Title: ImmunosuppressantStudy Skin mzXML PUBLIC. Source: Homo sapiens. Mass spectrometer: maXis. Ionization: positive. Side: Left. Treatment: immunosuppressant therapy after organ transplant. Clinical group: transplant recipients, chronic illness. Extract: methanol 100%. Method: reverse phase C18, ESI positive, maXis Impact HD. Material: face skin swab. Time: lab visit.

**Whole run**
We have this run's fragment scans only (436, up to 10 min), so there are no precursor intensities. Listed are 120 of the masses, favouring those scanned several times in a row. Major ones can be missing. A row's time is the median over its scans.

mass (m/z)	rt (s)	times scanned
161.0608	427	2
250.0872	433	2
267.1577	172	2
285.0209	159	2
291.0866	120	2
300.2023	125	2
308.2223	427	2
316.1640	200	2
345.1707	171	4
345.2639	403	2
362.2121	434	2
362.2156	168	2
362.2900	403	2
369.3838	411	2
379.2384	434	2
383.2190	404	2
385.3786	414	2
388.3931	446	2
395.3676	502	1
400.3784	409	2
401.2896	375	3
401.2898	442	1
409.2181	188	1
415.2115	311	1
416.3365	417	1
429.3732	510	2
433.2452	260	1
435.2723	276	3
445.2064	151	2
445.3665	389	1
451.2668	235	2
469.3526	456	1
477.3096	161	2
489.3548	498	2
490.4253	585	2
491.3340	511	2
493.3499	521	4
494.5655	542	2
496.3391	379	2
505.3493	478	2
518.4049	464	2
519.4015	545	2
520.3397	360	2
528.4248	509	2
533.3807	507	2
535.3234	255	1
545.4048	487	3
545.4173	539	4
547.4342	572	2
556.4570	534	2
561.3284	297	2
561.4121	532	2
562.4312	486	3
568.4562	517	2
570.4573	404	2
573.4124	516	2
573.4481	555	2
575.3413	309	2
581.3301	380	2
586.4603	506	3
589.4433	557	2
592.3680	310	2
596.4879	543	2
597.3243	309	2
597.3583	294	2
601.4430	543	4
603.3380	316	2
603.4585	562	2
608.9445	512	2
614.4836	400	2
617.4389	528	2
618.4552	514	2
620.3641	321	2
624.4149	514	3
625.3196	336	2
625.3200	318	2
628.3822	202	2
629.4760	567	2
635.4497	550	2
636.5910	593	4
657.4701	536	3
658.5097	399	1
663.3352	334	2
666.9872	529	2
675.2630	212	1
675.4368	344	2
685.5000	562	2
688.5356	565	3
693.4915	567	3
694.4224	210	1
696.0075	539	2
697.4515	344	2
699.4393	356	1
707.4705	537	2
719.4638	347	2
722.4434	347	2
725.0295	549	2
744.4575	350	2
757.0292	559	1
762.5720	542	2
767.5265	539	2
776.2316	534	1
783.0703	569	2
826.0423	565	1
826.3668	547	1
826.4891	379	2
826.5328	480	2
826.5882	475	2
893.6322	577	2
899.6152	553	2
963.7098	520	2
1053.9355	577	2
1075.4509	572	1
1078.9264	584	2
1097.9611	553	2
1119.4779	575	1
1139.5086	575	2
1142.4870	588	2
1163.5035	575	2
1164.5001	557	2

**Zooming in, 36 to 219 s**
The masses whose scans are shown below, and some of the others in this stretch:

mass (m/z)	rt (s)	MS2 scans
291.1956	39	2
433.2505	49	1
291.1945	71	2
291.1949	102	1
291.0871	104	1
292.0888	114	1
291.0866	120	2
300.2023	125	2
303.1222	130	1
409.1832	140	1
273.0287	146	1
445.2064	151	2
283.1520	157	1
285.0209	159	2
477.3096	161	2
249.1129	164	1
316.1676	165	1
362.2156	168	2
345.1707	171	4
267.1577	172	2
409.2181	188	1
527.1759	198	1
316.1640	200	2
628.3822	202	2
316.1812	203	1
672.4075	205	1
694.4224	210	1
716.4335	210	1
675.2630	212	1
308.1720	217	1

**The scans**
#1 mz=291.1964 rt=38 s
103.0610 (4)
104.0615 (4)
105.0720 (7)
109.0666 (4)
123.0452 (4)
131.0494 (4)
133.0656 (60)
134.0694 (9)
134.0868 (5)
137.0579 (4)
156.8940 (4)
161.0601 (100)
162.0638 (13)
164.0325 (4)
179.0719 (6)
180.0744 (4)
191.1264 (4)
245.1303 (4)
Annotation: Formula candidates: C18H27O3+ 0.72. Under C18H27O3+: fragments: 179.0719 C10H11O3+, 161.0601 C10H9O2+, 133.0656 C9H9O+. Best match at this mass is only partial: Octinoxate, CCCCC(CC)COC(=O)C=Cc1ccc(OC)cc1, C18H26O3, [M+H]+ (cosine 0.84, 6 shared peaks).

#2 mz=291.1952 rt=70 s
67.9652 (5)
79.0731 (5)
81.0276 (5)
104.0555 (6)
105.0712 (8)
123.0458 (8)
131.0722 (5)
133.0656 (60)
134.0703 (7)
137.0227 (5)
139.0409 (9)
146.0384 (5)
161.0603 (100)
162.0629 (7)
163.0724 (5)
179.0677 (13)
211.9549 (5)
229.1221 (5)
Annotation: Formula candidates: C18H27O3+ 0.50. Under C18H27O3+: assigned product ions: 229.1221 C15H17O2+, 161.0603 C10H9O2+, 133.0656 C9H9O+, 105.0712 C8H9+. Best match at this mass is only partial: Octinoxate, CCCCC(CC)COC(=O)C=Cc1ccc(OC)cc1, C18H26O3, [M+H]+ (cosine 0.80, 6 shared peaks).

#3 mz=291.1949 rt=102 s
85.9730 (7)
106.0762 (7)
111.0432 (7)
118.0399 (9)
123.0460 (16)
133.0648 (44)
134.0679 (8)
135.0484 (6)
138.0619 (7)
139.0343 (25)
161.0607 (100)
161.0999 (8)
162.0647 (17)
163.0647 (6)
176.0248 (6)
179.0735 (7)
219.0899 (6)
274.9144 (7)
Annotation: Tentative composition C18H27O3+. The call may need more than this one scan. (p = 0.56).
Peaks:
- 161.0607 C10H9O2+ (loss of C8H18O)
- 133.0648 C9H9O+ (loss of C9H18O2)

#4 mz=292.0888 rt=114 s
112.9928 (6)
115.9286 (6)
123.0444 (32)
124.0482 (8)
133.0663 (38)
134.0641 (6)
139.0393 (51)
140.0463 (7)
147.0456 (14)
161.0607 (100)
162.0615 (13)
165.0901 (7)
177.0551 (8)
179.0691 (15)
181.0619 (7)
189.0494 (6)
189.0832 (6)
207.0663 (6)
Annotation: [M+H]+ of C15H14O6; a weak lead is epicatechin, Oc1cc(O)c2c(c1)OC(c1ccc(O)c(O)c1)C(O)C2 or something close to it. What was isolated is the M+1 isotope of that ion. (p = 0.58)

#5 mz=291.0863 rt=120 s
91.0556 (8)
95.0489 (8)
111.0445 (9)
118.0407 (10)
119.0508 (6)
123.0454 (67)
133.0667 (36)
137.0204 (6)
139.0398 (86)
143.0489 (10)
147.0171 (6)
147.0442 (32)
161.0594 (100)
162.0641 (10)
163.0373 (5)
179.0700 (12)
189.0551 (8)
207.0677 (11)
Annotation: Tentative: epicatechin (C15H14O6, [M+H]+), c1(O)ccc(C2Oc3cc(O)cc(O)c3CC2O)cc1O, or a close isomer. The spectrum does not separate it from 3`,4,4`,5,7-Pentahydroxyflavan (Oc1cc(O)c2c(c1)OC(c1ccc(O)c(O)c1)CC2O).
Peaks:
- 189.0551 C11H9O3+ (loss of C4H6O3)
- 179.0700 C10H11O3+ (loss of C5H4O3)
- 161.0594 C10H9O2+ (loss of C5H6O4)
- 147.0442 C9H7O2+ (loss of C6H8O4)
- 143.0489 C10H7O+ (loss of C5H8O5)
- 139.0398 C7H7O3+ (loss of C8H8O3)
- 123.0454 C7H7O2+ (loss of C8H8O4)
- 111.0445 C6H7O2+ (loss of C9H8O4)

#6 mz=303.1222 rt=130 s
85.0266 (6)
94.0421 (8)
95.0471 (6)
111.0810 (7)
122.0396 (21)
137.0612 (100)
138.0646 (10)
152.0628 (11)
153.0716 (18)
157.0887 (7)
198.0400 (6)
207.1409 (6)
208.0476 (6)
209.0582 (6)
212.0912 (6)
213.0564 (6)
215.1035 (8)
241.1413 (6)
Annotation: C17H19O5+; most likely C17H18O5 as [M+H]+. No structure assigned. (p = 0.81).
Peaks:
- 213.0564 C13H9O3+ (loss of C4H10O2)
- 153.0716 C12H9+ (loss of C5H10O5)
- 152.0628 C12H8+•
- 137.0612 C8H9O2+ (loss of C9H10O3)
- 111.0810 C7H11O+ (loss of C10H8O4)

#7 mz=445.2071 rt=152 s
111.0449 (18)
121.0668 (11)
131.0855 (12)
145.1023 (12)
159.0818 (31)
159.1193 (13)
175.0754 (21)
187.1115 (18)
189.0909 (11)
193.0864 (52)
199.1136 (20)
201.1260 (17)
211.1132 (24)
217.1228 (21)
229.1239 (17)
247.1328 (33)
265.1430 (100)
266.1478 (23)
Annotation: Level 2: C21H32O10 | [M+H]+ | CC(C=CC1(O)C2(C)COC1(C)CC(OC1OC(CO)C(O)C(O)C1O)C2)=CC(=O)O Regioisomers cannot be ruled out by MS2.
Peaks:
- 265.1430 C15H21O4+ (loss of C6H12O6)
- 247.1328 C15H19O3+ (loss of C6H14O7)
- 229.1239 C15H17O2+
- 217.1228 C14H17O2+
- 211.1132 C15H15O+
- 199.1136 C14H15O+
- 193.0864 C11H13O3+
- 189.0909 C12H13O2+
- 187.1115 C13H15O+
- 175.0754 C11H11O2+
- 159.0818 C11H11O+
- 145.1023 C11H13+
- 131.0855 C10H11+
- 111.0449 C6H7O2+

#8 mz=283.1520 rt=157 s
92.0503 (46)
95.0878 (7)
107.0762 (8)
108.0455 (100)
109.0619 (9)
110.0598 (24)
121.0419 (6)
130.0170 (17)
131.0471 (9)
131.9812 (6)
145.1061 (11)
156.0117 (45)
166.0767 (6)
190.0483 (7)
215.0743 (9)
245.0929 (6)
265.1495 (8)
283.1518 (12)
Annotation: Tentative composition C15H23O5+. The call may need more than this one scan. Much of the strong signal is not assigned to this ion.

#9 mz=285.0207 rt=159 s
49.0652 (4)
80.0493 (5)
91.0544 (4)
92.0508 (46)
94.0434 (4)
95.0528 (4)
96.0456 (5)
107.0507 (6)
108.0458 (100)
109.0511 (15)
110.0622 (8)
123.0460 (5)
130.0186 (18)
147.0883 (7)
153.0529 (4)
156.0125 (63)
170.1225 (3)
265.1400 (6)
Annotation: [M+H]+ of C10H9ClN4O2S, probably Sulfachloropyridazine, Nc1ccc(S(=O)(=O)Nc2ccc(Cl)nn2)cc1. (p = 0.85).
Peaks:
- 156.0125 C6H6NO2S+ (piece *S(=O)(=O)c1ccc(N)cc1)
- 108.0458 C6H6NO+ (loss of C4H4ClN3OS)
- 107.0507 C7H7O+ (loss of C3H3ClN4OS)
- 96.0456 C5H6NO+ (loss of C5H4ClN3OS)
- 92.0508 C6H6N+ (piece *c1ccc(N)cc1)
- 80.0493 C5H6N+
Structure candidates for C10H9ClN4O2S [M+H]+, most likely first:
- Sulfachloropyridazine, Nc1ccc(S(=O)(=O)Nc2ccc(Cl)nn2)cc1, p=85%
- Sulfaclozine, Nc1ccc(S(=O)(=O)Nc2cncc(Cl)n2)cc1, p=5%
- not listed, p=10%

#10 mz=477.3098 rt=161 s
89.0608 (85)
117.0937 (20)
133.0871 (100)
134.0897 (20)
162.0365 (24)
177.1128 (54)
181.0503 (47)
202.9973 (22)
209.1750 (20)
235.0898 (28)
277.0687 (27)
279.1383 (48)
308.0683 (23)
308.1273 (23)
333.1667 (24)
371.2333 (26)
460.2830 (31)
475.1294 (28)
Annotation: Small ions: 133.0871 C6H13O3+, 89.0608 C4H9O2+. Commonly read as 133.0871 (polyethylene glycol unit), 89.0608 (polyethylene glycol unit), though other structures fit. No confident formula. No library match.

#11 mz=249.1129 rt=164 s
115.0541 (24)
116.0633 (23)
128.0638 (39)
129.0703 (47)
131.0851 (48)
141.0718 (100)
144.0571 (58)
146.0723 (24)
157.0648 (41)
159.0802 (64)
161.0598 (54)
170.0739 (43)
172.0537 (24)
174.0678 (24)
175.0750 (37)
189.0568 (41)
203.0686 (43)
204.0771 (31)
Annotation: The ion is C14H17O4+. (p = 1.00).
Peaks:
- 174.0678 C11H10O2+•
- 172.0537 C11H8O2+•
- 170.0739 C12H10O+•
- 161.0598 C10H9O2+ (loss of C4H8O2)
- 159.0802 C11H11O+ (loss of C3H6O3)
- 157.0648 C11H9O+ (loss of C3H8O3)
- 146.0723 C10H10O+•
- 144.0571 C10H8O+•
- 131.0851 C10H11+ (loss of C4H6O4)
- 129.0703 C10H9+ (loss of C4H8O4)
- 116.0633 C9H8+•
- 115.0541 C9H7+ (loss of C5H10O4)

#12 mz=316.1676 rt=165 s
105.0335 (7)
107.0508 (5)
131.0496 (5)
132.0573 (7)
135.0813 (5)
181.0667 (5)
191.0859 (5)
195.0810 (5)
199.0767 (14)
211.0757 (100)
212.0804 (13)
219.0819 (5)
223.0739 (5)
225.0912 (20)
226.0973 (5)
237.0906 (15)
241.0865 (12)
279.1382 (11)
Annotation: Reads as metal adduct ion. (p = 0.55)

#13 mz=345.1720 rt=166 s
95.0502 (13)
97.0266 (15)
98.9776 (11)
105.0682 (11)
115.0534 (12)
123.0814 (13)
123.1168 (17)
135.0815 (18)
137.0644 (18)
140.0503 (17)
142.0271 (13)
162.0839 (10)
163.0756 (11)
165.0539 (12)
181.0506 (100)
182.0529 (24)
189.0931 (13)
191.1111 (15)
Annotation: C20H25O5+; most likely C20H24O5 as [M+H]+. No structure assigned. This scan alone may not settle the call. (p = 0.80).
Peaks:
- 189.0931 C12H13O2+ (loss of C8H12O3)
- 181.0506 C9H9O4+ (loss of C11H16O)
- 163.0756 C10H11O2+ (loss of C10H14O3)
- 142.0271 C6H6O4+•
- 135.0815 C9H11O+
- 123.1168 C9H15+
- 123.0814 C8H11O+
- 95.0502 C6H7O+
Structure candidates for C20H24O5 [M+H]+, most likely first:
- 3,4-Divanillyltetrahydrofuran, COc1cc(CC2COCC2Cc2ccc(O)c(OC)c2)ccc1O, p=12%
- C=CCC1CC2(C(C)Cc3ccc(OC)c(O)c3)OCOC2=CC1=O, p=4%
- Cinnamophilin, COc1cc(CC(C)C(C)C(=O)c2ccc(O)c(OC)c2)ccc1O, p=3%
- not listed, p=81%

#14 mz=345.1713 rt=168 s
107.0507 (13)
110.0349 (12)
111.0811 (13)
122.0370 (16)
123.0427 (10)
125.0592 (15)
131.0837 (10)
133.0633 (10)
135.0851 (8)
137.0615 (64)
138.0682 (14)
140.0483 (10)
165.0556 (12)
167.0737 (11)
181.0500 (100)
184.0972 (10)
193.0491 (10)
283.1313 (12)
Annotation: C20H25O5+; most likely C20H24O5 as [M+H]+. No structure assigned. This scan alone may not settle the call. (p = 0.82).
Peaks:
- 181.0500 C9H9O4+ (loss of C11H16O)
- 165.0556 C9H9O3+ (loss of C11H16O2)
- 138.0682 C8H10O2+•
- 122.0370 C7H6O2+•
- 111.0811 C7H11O+
Structure candidates for C20H24O5 [M+H]+, most likely first:
- 3,4-Divanillyltetrahydrofuran, COc1cc(CC2COCC2Cc2ccc(O)c(OC)c2)ccc1O, p=13%
- C=CCC1CC2(C(C)Cc3ccc(OC)c(O)c3)OCOC2=CC1=O, p=4%
- Cinnamophilin, COc1cc(CC(C)C(C)C(=O)c2ccc(O)c(OC)c2)ccc1O, p=3%
- not listed, p=80%

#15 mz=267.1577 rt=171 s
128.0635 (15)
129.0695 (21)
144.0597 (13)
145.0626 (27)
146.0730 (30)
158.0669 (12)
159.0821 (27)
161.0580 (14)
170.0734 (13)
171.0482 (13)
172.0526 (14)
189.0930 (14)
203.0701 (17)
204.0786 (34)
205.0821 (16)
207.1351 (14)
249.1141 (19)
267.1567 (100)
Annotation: No confident formula. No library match.

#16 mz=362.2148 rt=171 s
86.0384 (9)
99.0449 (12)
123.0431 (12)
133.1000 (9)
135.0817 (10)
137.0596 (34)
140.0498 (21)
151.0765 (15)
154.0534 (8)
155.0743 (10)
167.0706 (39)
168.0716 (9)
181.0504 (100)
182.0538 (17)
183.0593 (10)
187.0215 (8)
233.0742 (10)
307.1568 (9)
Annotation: Small ions: 135.0817 C9H11O+, 99.0449 C5H7O2+. No confident formula. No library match.

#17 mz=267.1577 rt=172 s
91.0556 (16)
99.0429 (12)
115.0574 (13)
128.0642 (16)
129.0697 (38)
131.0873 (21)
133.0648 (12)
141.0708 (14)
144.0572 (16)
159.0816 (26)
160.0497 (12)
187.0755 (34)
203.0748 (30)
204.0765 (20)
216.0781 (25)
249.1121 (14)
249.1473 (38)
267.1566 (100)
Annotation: Mass differences fit H2O to 249.1473. No confident formula. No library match.

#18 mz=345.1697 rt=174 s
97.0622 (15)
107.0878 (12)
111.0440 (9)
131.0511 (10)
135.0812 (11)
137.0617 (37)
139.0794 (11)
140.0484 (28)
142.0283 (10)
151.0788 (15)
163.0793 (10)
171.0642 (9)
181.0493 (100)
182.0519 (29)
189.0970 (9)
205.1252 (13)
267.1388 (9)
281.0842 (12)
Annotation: C20H25O5+; most likely C20H24O5 as [M+H]+. No structure assigned. Much of the strong signal is not assigned to this ion.

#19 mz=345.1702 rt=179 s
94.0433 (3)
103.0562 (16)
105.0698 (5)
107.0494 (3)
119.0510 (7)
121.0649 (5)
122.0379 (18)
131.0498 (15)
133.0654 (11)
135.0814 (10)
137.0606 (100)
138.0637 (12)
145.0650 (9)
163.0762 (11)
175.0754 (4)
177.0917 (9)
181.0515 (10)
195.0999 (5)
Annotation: The ion is C20H25O5+. (p = 1.00).
Peaks:
- 181.0515 C9H9O4+ (loss of C11H16O)
- 177.0917 C11H13O2+ (loss of C9H12O3)
- 163.0762 C10H11O2+ (loss of C10H14O3)
- 145.0650 C10H9O+
- 137.0606 C8H9O2+
- 135.0814 C9H11O+
- 133.0654 C9H9O+
- 131.0498 C9H7O+
- 122.0379 C7H6O2+•
- 121.0649 C8H9O+
- 105.0698 C8H9+

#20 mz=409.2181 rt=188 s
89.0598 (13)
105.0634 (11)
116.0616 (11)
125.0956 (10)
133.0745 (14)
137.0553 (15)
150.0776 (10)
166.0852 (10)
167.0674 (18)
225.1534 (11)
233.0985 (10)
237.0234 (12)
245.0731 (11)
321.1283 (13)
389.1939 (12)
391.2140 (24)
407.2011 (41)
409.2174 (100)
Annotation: Small ions: 89.0598 C4H9O2+. Commonly read as 89.0598 (polyethylene glycol unit), though other structures fit. No confident formula. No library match.

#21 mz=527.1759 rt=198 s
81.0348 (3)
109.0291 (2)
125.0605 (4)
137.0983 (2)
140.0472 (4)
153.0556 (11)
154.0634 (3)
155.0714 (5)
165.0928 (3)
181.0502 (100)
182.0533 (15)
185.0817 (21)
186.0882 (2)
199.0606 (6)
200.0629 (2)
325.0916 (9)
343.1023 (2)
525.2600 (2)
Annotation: [M+H]+ of C24H30O13; a weak lead is COc1cc(C(=O)OCC2OC(Oc3cc(OC)c(OC)c(OC)c3)C(O)C(O)C2O)cc(OC)c1O or something close to it. (p = 0.53).
Peaks:
- 325.0916 C15H17O8+
- 199.0606 C9H11O5+
- 185.0817 C9H13O4+
- 181.0502 C9H9O4+
- 155.0714 C8H11O3+
- 153.0556 C8H9O3+
Structure candidates for C24H30O13 [M+H]+, most likely first:
- COc1cc(C(=O)OCC2OC(Oc3cc(OC)c(OC)c(OC)c3)C(O)C(O)C2O)cc(OC)c1O, p=12%
- COc1cc(OC)c(OC2OC(COC(=O)c3cc(OC)c(O)c(OC)c3)C(O)C(O)C2O)c(OC)c1 (in silico), p=4%
- not listed, p=84%

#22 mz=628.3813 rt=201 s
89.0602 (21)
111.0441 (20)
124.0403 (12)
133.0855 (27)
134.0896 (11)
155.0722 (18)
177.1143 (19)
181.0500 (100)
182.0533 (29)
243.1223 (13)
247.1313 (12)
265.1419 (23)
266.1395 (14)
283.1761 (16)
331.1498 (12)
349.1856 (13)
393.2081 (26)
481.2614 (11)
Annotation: Small ions: 124.0403 C6H6NO2+, 89.0602 C4H9O2+. Commonly read as 89.0602 (polyethylene glycol unit), though other structures fit. No confident formula. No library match.

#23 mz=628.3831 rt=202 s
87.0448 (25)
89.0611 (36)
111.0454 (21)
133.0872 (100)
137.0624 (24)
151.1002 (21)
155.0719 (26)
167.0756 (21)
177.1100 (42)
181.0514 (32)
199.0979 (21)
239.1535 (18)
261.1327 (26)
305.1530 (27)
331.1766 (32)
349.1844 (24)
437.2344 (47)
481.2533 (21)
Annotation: Small ions: 155.0719 C8H11O3+, 133.0872 C6H13O3+, 111.0454 C6H7O2+, 89.0611 C4H9O2+, 87.0448 C4H7O2+. Commonly read as 133.0872 (polyethylene glycol unit), 89.0611 (polyethylene glycol unit), though other structures fit. No confident formula. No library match.

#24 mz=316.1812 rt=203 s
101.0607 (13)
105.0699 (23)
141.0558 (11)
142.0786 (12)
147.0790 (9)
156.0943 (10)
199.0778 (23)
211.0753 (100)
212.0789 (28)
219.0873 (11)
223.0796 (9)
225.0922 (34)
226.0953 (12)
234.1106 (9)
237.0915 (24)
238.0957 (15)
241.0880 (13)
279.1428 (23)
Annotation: Small ions: 105.0699 C8H9+, 101.0607 C5H9O2+. No confident formula. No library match.

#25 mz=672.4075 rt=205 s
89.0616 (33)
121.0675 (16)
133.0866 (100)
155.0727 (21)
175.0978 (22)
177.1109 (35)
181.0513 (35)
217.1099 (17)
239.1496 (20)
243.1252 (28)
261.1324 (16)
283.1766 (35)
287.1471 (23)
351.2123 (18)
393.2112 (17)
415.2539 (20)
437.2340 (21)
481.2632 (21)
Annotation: No confident formula. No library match.

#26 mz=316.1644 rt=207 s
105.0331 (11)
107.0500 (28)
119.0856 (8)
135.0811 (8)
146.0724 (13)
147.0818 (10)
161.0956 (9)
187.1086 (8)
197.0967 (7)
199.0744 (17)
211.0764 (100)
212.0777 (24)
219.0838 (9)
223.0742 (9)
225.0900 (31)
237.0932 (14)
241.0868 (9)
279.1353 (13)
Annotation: Reads as metal adduct ion. (p = 0.58)

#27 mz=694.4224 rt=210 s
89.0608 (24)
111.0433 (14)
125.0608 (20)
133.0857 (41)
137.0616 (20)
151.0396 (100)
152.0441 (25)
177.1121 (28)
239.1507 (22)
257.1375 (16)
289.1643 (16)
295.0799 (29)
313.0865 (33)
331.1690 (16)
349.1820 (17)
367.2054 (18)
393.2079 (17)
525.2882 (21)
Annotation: Small ions: 125.0608 C7H9O2+, 89.0608 C4H9O2+. Commonly read as 89.0608 (polyethylene glycol unit), though other structures fit. No confident formula. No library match.

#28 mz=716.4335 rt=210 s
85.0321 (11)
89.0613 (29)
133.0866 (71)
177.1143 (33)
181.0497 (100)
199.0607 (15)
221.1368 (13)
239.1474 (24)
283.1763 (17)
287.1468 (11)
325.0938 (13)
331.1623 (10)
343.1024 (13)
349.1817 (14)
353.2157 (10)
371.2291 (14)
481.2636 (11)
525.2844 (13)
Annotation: No confident formula. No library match.

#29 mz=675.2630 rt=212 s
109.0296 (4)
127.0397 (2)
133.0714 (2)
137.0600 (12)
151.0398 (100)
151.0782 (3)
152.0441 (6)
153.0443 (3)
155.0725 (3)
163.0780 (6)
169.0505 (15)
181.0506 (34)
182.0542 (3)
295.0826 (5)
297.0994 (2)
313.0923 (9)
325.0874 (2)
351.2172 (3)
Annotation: [M+H]+ of C34H42O14; a weak lead is COc1cc(CC(CO)C(CO)Cc2ccc(OC3OC(COC(=O)c4ccc(O)c(OC)c4)C(O)C(O)C3O)c(OC)c2)ccc1O or something close to it. (p = 0.52).
Peaks:
- 313.0923 C14H17O8+
- 295.0826 C14H15O7+
- 181.0506 C9H9O4+
- 169.0505 C8H9O4+
- 151.0398 C8H7O3+
- 137.0600 C8H9O2+
Structure candidates for C34H42O14 [M+H]+, most likely first:
- COc1cc(CC(CO)C(CO)Cc2ccc(OC3OC(COC(=O)c4ccc(O)c(OC)c4)C(O)C(O)C3O)c(OC)c2)ccc1O, p=41%
- not listed, p=59%

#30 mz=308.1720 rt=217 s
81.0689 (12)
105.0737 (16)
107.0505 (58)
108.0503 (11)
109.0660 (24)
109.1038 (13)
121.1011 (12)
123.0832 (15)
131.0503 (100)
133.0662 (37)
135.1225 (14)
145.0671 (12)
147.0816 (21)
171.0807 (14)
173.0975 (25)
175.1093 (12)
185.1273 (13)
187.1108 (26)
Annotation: Small ions: 121.1011 C9H13+, 107.0505 C7H7O+. No confident formula. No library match.

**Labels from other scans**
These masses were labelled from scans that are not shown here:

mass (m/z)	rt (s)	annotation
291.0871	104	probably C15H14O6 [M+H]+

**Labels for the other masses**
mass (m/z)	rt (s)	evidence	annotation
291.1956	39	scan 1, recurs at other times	unknown (perhaps background, or a peak's tail)
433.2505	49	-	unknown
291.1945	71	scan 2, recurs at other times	unknown (perhaps background, or a peak's tail)
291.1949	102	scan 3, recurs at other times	tentatively C18H27O3+ (perhaps background, or a peak's tail)
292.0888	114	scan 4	perhaps an isotope peak of C15H15O6+
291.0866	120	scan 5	tentatively epicatechin or an isomer, C15H14O6 [M+H]+
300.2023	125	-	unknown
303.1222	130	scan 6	probably C17H18O5 [M+H]+
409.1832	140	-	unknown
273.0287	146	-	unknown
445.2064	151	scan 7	putatively CC(C=CC1(O)C2(C)COC1(C)CC(OC1OC(CO)C(O)C(O)C1O)C2)=CC(=O)O or an isomer, C21H32O10 [M+H]+
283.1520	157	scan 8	tentatively C15H23O5+ (the spectrum may be mixed)
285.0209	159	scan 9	likely Sulfachloropyridazine, C10H9ClN4O2S [M+H]+, often an added standard
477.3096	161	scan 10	unknown
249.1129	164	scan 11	C14H17O4+
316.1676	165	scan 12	probably a metal adduct ion
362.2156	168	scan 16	unknown
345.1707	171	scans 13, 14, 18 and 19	probably C20H24O5 [M+H]+
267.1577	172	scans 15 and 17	unknown
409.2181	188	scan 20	unknown
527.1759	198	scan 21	tentatively COc1cc(C(=O)OCC2OC(Oc3cc(OC)c(OC)c(OC)c3)C(O)C(O)C2O)cc(OC)c1O or an isomer, C24H30O13 [M+H]+
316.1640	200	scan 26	probably a metal adduct ion
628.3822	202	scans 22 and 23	unknown
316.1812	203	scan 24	unknown
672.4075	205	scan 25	unknown
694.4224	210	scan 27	unknown
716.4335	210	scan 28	unknown
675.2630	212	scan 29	tentatively COc1cc(CC(CO)C(CO)Cc2ccc(OC3OC(COC(=O)c4ccc(O)c(OC)c4)C(O)C(O)C3O)c(OC)c2)ccc1O or an isomer, C34H42O14 [M+H]+
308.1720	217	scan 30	unknown